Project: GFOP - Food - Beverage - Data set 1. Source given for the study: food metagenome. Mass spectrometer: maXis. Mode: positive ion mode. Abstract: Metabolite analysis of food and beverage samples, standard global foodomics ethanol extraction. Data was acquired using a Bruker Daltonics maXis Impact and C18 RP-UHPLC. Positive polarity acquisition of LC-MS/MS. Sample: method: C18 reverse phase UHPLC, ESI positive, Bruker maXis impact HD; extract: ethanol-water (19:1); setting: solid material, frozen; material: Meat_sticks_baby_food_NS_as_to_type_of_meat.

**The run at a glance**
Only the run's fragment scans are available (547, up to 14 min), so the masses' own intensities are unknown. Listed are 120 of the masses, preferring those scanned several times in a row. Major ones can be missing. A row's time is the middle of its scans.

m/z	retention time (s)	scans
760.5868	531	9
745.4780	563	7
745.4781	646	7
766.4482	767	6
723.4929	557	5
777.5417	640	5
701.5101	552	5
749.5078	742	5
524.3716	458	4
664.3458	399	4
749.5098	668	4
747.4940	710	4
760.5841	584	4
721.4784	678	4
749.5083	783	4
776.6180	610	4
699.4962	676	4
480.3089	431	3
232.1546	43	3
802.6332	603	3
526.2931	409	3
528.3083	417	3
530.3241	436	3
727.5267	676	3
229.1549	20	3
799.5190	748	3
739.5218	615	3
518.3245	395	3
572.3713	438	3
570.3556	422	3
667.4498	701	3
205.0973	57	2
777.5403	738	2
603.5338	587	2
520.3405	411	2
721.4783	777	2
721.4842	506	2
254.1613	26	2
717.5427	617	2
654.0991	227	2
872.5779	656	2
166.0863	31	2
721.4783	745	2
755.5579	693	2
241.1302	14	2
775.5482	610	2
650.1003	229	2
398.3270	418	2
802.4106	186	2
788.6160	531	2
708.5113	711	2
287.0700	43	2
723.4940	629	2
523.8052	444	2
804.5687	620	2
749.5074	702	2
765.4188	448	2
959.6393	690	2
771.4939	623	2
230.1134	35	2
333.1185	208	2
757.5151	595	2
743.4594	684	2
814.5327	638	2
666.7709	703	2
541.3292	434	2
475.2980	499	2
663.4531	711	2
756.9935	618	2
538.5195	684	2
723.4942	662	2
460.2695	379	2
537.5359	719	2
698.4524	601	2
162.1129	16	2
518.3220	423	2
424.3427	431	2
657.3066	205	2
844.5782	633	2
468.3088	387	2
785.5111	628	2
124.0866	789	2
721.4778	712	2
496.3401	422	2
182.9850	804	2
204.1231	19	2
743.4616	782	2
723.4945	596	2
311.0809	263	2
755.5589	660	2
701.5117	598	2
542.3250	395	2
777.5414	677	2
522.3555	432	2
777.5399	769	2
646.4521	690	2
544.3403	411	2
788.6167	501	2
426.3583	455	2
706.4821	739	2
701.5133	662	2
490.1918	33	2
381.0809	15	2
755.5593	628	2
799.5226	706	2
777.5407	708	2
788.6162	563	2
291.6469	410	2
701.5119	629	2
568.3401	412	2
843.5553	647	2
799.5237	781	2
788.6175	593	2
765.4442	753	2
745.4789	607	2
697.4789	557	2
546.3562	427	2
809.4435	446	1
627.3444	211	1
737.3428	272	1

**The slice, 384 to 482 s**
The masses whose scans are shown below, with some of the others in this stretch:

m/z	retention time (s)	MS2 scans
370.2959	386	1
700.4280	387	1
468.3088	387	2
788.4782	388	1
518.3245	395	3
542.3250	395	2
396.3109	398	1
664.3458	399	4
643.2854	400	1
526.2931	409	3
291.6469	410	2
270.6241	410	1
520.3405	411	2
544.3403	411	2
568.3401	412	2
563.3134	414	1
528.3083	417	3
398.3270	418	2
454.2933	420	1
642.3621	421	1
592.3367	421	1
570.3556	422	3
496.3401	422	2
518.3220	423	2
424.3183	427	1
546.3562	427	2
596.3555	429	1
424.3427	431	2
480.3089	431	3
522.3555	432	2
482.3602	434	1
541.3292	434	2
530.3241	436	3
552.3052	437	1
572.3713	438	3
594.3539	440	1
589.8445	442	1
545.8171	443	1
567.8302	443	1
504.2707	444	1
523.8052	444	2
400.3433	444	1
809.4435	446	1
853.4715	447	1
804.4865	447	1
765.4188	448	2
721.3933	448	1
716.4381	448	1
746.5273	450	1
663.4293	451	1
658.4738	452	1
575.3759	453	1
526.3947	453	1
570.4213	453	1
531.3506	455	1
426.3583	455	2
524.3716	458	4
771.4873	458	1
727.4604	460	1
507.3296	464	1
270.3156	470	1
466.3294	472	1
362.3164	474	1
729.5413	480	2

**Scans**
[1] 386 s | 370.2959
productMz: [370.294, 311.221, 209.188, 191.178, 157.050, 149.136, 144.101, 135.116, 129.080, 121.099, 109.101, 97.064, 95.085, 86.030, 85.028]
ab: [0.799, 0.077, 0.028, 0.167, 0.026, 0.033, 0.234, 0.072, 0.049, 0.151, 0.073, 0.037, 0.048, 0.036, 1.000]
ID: CAR 14:1, C21H39NO4, [M+H]+; acylcarnitine by its class-specific fragments.
Peak formulas, by exact mass: 85.028: C4H5O2+; 95.085: C7H11+; 109.101: C8H13+; 135.116: C10H15+; 144.101: C7H14NO2+; 311.221: C18H31O4+ loss of C3H9N; 370.294: C21H40NO4+ (precursor)

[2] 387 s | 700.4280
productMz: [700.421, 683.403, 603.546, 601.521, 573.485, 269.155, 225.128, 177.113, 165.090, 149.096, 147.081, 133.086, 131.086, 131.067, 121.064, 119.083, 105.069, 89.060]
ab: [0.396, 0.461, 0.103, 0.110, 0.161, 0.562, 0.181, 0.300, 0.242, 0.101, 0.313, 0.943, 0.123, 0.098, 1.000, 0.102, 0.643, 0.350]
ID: C36H62NO12+; most likely C36H58O12 as [M+NH4]+. No structure assigned.
Peak formulas, by exact mass: 89.060: C4H9O2+; 105.069: C8H9+; 121.064: C8H9O+; 131.086: C10H11+; 133.086: C6H13O3+; 149.096: C10H13O+; 165.090: C10H13O2+; 177.113: C8H17O4+; 225.128: C16H17O+; 700.421: C36H62NO12+ (precursor)

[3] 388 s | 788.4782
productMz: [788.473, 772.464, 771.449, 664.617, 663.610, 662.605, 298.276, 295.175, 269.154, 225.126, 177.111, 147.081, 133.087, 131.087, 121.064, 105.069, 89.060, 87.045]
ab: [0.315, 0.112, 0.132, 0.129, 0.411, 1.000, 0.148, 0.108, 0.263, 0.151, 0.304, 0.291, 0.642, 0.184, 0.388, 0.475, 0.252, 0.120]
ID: Losses from the precursor: NH3 to 771.449. Low-mass fragments fit 105.069 C8H9+, 89.060 C4H9O2+. Often a marker: 89.060 (polyethylene glycol unit); isomers are possible. No formula scored well. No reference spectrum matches.

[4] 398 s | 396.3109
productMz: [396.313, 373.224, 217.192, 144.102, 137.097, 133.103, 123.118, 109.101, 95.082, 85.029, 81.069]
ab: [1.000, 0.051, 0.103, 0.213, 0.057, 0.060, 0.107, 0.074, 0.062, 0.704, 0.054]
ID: The ion is C23H42NO4+. Likely class: Fatty Acyls.
Peak formulas, by exact mass: 85.029: C4H5O2+; 109.101: C8H13+; 137.097: C9H13O+; 144.102: C7H14NO2+; 396.313: C23H42NO4+ (precursor)

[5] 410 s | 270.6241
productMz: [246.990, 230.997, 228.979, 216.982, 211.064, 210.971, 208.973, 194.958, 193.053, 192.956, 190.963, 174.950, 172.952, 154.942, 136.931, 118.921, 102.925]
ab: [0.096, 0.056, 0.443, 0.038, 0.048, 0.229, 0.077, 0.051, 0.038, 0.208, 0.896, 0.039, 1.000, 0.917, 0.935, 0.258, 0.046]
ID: Reads as inorganic or metal-containing ion.

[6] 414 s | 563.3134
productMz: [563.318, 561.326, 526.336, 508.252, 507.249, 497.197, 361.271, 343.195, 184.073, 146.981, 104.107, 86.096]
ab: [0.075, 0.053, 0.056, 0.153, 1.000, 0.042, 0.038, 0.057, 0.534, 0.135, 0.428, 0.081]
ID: Losses from the precursor: C4H8 to 507.249. Low-mass fragments fit 104.107 C5H14NO+, 86.096 C5H12N+. Often a marker: 104.107 (choline); isomers are possible. No formula scored well. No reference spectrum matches.

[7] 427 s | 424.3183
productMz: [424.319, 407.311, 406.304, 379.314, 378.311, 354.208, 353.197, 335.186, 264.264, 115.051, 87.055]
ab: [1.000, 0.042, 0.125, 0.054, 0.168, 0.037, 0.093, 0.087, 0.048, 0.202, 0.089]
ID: Losses from the precursor: CH2O2 to 378.311. Low-mass fragments fit 87.055 C3H7N2O+. No formula scored well. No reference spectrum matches.

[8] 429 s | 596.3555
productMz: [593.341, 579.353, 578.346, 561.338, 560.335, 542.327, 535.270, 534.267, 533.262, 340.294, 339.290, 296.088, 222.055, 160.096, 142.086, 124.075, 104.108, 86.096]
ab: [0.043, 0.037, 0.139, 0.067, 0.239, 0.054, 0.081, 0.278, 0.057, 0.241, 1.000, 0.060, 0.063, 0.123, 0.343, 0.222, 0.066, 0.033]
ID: Losses from the precursor: H2O to 578.346, 2 H2O to 560.335. Low-mass fragments fit 104.108 C5H14NO+. No formula scored well. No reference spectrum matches.

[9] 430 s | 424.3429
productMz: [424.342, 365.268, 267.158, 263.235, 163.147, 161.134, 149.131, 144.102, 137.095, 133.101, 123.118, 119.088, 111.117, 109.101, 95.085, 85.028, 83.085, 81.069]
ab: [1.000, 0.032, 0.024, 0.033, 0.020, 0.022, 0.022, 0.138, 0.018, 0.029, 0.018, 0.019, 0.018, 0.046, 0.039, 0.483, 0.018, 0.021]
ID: [M+H]+ of CAR 18:2, C25H45NO4 (rule-based lipid annotation).
Peak formulas, by exact mass: 81.069: C6H9+; 85.028: C4H5O2+; 95.085: C7H11+; 109.101: C8H13+; 133.101: C10H13+; 144.102: C7H14NO2+; 267.158: C15H23O4+ loss of C10H23N; 365.268: C22H37O4+ loss of C3H9N; 424.342: C25H46NO4+ (precursor)

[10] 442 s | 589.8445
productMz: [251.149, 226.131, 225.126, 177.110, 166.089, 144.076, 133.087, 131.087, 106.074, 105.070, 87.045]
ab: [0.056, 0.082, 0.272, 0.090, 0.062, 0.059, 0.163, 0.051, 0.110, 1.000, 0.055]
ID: Low-mass fragments fit 144.076 C5H10N3O2+, 133.087 C6H13O3+, 105.070 C8H9+. Often a marker: 133.087 (polyethylene glycol unit); isomers are possible. No formula scored well. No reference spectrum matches.

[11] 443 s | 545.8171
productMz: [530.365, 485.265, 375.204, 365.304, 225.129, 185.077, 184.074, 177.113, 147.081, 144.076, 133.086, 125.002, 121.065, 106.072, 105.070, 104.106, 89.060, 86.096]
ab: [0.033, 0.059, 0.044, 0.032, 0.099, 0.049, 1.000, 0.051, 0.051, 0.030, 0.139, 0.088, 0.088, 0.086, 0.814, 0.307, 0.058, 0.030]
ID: Low-mass fragments fit 133.086 C6H13O3+, 121.065 C8H9O+, 105.070 C8H9+, 104.106 C5H14NO+, 89.060 C4H9O2+. Often a marker: 104.106 (choline); isomers are possible. No formula scored well. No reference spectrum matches.

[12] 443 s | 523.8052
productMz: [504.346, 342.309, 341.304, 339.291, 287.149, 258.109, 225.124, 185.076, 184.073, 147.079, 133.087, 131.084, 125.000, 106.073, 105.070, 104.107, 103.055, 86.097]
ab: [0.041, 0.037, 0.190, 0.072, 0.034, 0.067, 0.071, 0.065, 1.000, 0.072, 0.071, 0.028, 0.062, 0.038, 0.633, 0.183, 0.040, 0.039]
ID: Low-mass fragments fit 105.070 C8H9+, 104.107 C5H14NO+. Often a marker: 104.107 (choline); isomers are possible. No formula scored well. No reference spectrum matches.

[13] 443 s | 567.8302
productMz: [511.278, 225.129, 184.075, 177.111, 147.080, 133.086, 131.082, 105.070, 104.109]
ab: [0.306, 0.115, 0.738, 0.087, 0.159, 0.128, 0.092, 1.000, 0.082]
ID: Low-mass fragments fit 133.086 C6H13O3+, 105.070 C8H9+. No formula scored well. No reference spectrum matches.

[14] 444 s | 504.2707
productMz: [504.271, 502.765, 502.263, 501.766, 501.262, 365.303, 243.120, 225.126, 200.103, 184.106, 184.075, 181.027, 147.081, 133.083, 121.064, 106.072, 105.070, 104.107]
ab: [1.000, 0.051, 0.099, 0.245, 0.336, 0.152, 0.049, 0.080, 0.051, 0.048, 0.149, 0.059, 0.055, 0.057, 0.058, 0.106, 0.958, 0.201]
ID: Low-mass fragments fit 105.070 C8H9+, 104.107 C5H14NO+. Often a marker: 104.107 (choline); isomers are possible. No formula scored well. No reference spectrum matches.

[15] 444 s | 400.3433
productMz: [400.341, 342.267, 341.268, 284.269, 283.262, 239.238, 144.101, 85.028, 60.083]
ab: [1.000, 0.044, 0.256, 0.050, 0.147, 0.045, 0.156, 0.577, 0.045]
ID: CAR 16:0, C23H46NO4, [M]+ (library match). Belongs to acylcarnitine.
Peak formulas, by exact mass: 85.028: C4H5O2+; 341.268: C20H37O4+ loss of C3H9N; 400.341: C23H46NO4+ (precursor)

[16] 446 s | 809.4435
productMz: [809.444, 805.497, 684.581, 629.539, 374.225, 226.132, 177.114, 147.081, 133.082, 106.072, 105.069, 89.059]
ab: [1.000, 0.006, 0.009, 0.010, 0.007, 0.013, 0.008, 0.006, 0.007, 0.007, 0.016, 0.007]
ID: Ion formula probably C44H66NaO12+. This ion alone may not settle the call.

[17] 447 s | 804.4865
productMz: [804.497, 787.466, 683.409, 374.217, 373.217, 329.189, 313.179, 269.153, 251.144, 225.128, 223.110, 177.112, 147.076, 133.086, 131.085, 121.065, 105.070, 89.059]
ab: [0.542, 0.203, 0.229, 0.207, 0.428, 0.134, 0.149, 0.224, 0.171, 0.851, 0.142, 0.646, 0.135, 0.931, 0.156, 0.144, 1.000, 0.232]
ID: The ion is C44H70NO12+.
Peak formulas, by exact mass: 105.070: C8H9+; 121.065: C8H9O+; 131.085: C10H11+; 269.153: C18H21O2+; 313.179: C20H25O3+; 329.189: C24H25O+; 373.217: C26H29O2+; 374.217: C18H32NO7+; 804.497: C44H70NO12+ (precursor)

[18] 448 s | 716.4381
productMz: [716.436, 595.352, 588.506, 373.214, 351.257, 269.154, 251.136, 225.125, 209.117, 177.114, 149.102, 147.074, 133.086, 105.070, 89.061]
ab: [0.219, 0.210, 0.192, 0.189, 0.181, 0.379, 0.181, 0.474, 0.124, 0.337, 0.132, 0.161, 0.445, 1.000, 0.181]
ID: Low-mass fragments fit 133.086 C6H13O3+, 105.070 C8H9+. Often a marker: 133.086 (polyethylene glycol unit); isomers are possible. No formula scored well. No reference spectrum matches.

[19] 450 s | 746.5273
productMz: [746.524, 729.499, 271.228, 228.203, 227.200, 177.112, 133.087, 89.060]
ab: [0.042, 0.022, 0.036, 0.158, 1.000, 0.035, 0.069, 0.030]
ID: [M+NH4]+ of C36H72O14; probably CCCCCCCCCCCC(=O)OCCOCCOCCOCCOCCOCCOCCOCCOCCOCCOCCOCCO or a near isomer. Likely class: Fatty Acyls.
Peak formulas, by exact mass: 133.087: C6H13O3+; 227.200: C14H27O2+; 746.524: C36H76NO14+ (precursor)

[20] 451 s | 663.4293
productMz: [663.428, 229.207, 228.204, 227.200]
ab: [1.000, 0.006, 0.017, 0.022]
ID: [M+Na]+ of C32H64O12; probably CCCCCCCCCCCC(=O)OCCOCCOCCOCCOCCOCCOCCOCCOCCOCCO or a near isomer.

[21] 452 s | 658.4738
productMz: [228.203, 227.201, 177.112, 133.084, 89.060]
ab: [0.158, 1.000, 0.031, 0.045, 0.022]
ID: Comes out with scan 20, and together they fit one molecule, C32H64O12, as [M+Na]+ there and [M+NH4]+ here. [M+NH4]+ of C32H64O12; probably CCCCCCCCCCCC(=O)OCCOCCOCCOCCOCCOCCOCCOCCOCCOCCO or a near isomer. Likely class: Fatty Acyls.
Peak formulas, by exact mass: 227.201: C14H27O2+

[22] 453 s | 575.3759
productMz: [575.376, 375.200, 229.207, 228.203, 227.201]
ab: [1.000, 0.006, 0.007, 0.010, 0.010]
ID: The ion is C28H56NaO10+. This ion alone may not settle the call.

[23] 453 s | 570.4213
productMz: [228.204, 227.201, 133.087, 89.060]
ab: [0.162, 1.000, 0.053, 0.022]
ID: [M+NH4]+ of C28H56O10; probably CCCCCCCCCCCC(=O)OCCOCCOCCOCCOCCOCCOCCOCCO or a near isomer. Likely class: Fatty Acyls.
Peak formulas, by exact mass: 133.087: C6H13O3+; 227.201: C14H27O2+

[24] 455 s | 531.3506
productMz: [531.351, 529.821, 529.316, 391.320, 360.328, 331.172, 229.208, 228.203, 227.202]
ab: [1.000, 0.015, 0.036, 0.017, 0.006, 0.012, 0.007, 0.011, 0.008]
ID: Ion formula probably C26H52NaO9+.

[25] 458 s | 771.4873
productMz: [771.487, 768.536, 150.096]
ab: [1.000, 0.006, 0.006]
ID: Ion formula probably C39H72NaO13+. This ion alone may not settle the call.

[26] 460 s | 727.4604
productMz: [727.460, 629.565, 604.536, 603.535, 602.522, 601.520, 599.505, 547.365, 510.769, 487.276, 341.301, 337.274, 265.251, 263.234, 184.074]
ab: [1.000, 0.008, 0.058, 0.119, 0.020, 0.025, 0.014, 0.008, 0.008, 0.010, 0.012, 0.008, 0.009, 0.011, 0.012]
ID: Ion formula probably C37H68NaO12+. This ion alone may not settle the call.

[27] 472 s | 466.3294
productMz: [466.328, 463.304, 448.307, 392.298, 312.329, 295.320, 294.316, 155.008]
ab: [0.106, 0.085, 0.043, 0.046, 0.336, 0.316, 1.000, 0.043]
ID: [M+H]+ of LPE O-18:1, C23H48NO6P; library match, given at the level the spectrum supports. Compound class: ether lysophosphatidylethanolamine.
Peak formulas, by exact mass: 294.316: C20H40N+ loss of C3H9O6P; 466.328: C23H49NO6P+ (precursor)

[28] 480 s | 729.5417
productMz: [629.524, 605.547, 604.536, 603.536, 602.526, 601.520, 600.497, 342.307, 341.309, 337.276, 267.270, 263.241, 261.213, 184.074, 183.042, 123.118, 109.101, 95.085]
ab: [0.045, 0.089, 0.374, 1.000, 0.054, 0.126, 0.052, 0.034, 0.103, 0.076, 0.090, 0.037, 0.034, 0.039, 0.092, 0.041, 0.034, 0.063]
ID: [M+H]+ of C41H77O8P; a weak lead is CCCCCC=CCC=CCCCCCCCC(=O)OC(COC(=O)CCCCCCCCCCCCCCCCC)COP(=O)(O)OCC or something close to it.
Peak formulas, by exact mass: 95.085: C7H11+; 183.042: C5H12O5P+; 601.520: C39H69O4+; 603.536: C39H71O4+ loss of C2H7O4P; 605.547: C39H73O4+ loss of C2H5O4P; 629.524: C37H74O5P+ loss of C4H4O3

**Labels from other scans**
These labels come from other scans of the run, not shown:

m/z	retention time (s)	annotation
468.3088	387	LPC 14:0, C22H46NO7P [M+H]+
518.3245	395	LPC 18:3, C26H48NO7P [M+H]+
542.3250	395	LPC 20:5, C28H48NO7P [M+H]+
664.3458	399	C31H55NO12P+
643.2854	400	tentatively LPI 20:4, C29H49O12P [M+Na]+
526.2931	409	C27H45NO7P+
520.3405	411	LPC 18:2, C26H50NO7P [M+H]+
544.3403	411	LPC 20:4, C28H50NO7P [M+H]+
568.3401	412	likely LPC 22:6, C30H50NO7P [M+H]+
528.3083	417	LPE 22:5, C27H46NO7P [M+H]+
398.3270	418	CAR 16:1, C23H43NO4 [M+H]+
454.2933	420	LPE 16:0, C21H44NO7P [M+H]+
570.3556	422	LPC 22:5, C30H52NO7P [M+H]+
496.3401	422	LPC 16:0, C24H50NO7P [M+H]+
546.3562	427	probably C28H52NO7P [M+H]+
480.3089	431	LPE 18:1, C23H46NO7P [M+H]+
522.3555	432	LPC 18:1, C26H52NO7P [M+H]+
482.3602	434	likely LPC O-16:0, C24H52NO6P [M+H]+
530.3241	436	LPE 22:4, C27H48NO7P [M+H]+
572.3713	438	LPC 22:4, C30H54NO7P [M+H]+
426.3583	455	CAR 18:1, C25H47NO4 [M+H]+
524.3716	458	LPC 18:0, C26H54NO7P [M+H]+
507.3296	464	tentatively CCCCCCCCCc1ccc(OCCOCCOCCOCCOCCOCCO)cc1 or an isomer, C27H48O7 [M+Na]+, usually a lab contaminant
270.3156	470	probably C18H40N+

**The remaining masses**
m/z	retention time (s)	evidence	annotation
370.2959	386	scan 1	CAR 14:1, C21H39NO4 [M+H]+
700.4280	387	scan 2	probably C36H58O12 [M+NH4]+
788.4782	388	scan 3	unknown
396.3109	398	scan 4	C23H42NO4+
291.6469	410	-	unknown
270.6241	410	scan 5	probably an inorganic or metal-containing ion
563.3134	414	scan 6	unknown
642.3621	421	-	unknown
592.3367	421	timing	probably [M+Na]+ of the molecule that gives 570.3556 (LPC 22:5)
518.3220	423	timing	probably [M+Na]+ of the molecule that gives 496.3401 (LPC 16:0)
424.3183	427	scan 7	unknown
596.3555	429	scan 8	unknown
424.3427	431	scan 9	CAR 18:2, C25H45NO4 [M+H]+
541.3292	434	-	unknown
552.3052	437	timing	probably [M+Na]+ of the molecule that gives 530.3241 (LPE 22:4)
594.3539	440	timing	probably [M+Na]+ of the molecule that gives 572.3713 (LPC 22:4)
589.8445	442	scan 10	unknown
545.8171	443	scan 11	unknown
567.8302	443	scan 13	unknown
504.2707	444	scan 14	unknown
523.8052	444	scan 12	unknown
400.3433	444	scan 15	putatively CAR 16:0, C23H46NO4 [M]+
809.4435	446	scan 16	tentatively C44H66NaO12+
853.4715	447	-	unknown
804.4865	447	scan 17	C44H70NO12+
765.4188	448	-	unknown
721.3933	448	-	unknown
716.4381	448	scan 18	unknown
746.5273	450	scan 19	likely CCCCCCCCCCCC(=O)OCCOCCOCCOCCOCCOCCOCCOCCOCCOCCOCCOCCO or an isomer, C36H72O14 [M+NH4]+, usually a lab contaminant
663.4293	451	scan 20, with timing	probably [M+Na]+ of the molecule that gives 658.4738 (C32H64O12), usually a lab contaminant
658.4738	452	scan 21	likely CCCCCCCCCCCC(=O)OCCOCCOCCOCCOCCOCCOCCOCCOCCOCCO or an isomer, C32H64O12 [M+NH4]+, usually a lab contaminant
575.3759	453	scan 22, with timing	probably [M+Na]+ of the molecule that gives 570.4213 (likely CCCCCCCCCCCC(=O)OCCOCCOCCOCCOCCOCCOCCOCCO or an isomer), usually a lab contaminant
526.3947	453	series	probably an ethoxylated polymer, one of a series with steps of C2H4O
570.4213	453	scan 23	likely CCCCCCCCCCCC(=O)OCCOCCOCCOCCOCCOCCOCCOCCO or an isomer, C28H56O10 [M+NH4]+, usually a lab contaminant
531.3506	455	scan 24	tentatively C26H52NaO9+
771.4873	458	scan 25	tentatively C39H72NaO13+
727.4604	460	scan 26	tentatively C37H68NaO12+
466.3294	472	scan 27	putatively LPE O-18:1, C23H48NO6P [M+H]+
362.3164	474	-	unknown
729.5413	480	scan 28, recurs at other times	tentatively CCCCCC=CCC=CCCCCCCCC(=O)OC(COC(=O)CCCCCCCCCCCCCCCCC)COP(=O)(O)OCC or an isomer, C41H77O8P [M+H]+ (perhaps background, or a peak's tail)

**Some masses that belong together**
- At 422 s, 2 masses probably come from one molecule, LPC 22:5 (C30H52NO7P): 570.3556 [M+H]+ and 592.3367 [M+Na]+.
- At 422 s, 2 masses probably come from one molecule, LPC 16:0 (C24H50NO7P): 496.3401 [M+H]+ and 518.3220 [M+Na]+.
- At 436 s, 2 masses probably come from one molecule, LPE 22:4 (C27H48NO7P): 530.3241 [M+H]+ and 552.3052 [M+Na]+.
- At 438 s, 2 masses probably come from one molecule, LPC 22:4 (C30H54NO7P): 572.3713 [M+H]+ and 594.3539 [M+Na]+.
- At 452 s, 2 masses probably come from one molecule, likely CCCCCCCCCCCC(=O)OCCOCCOCCOCCOCCOCCOCCOCCOCCOCCO or an isomer (C32H64O12), usually a lab contaminant: 658.4738 [M+NH4]+ and 663.4293 [M+Na]+.
- At 453 s, 2 masses probably come from one molecule, likely CCCCCCCCCCCC(=O)OCCOCCOCCOCCOCCOCCOCCOCCO or an isomer (C28H56O10), usually a lab contaminant: 570.4213 [M+NH4]+ and 575.3759 [M+Na]+.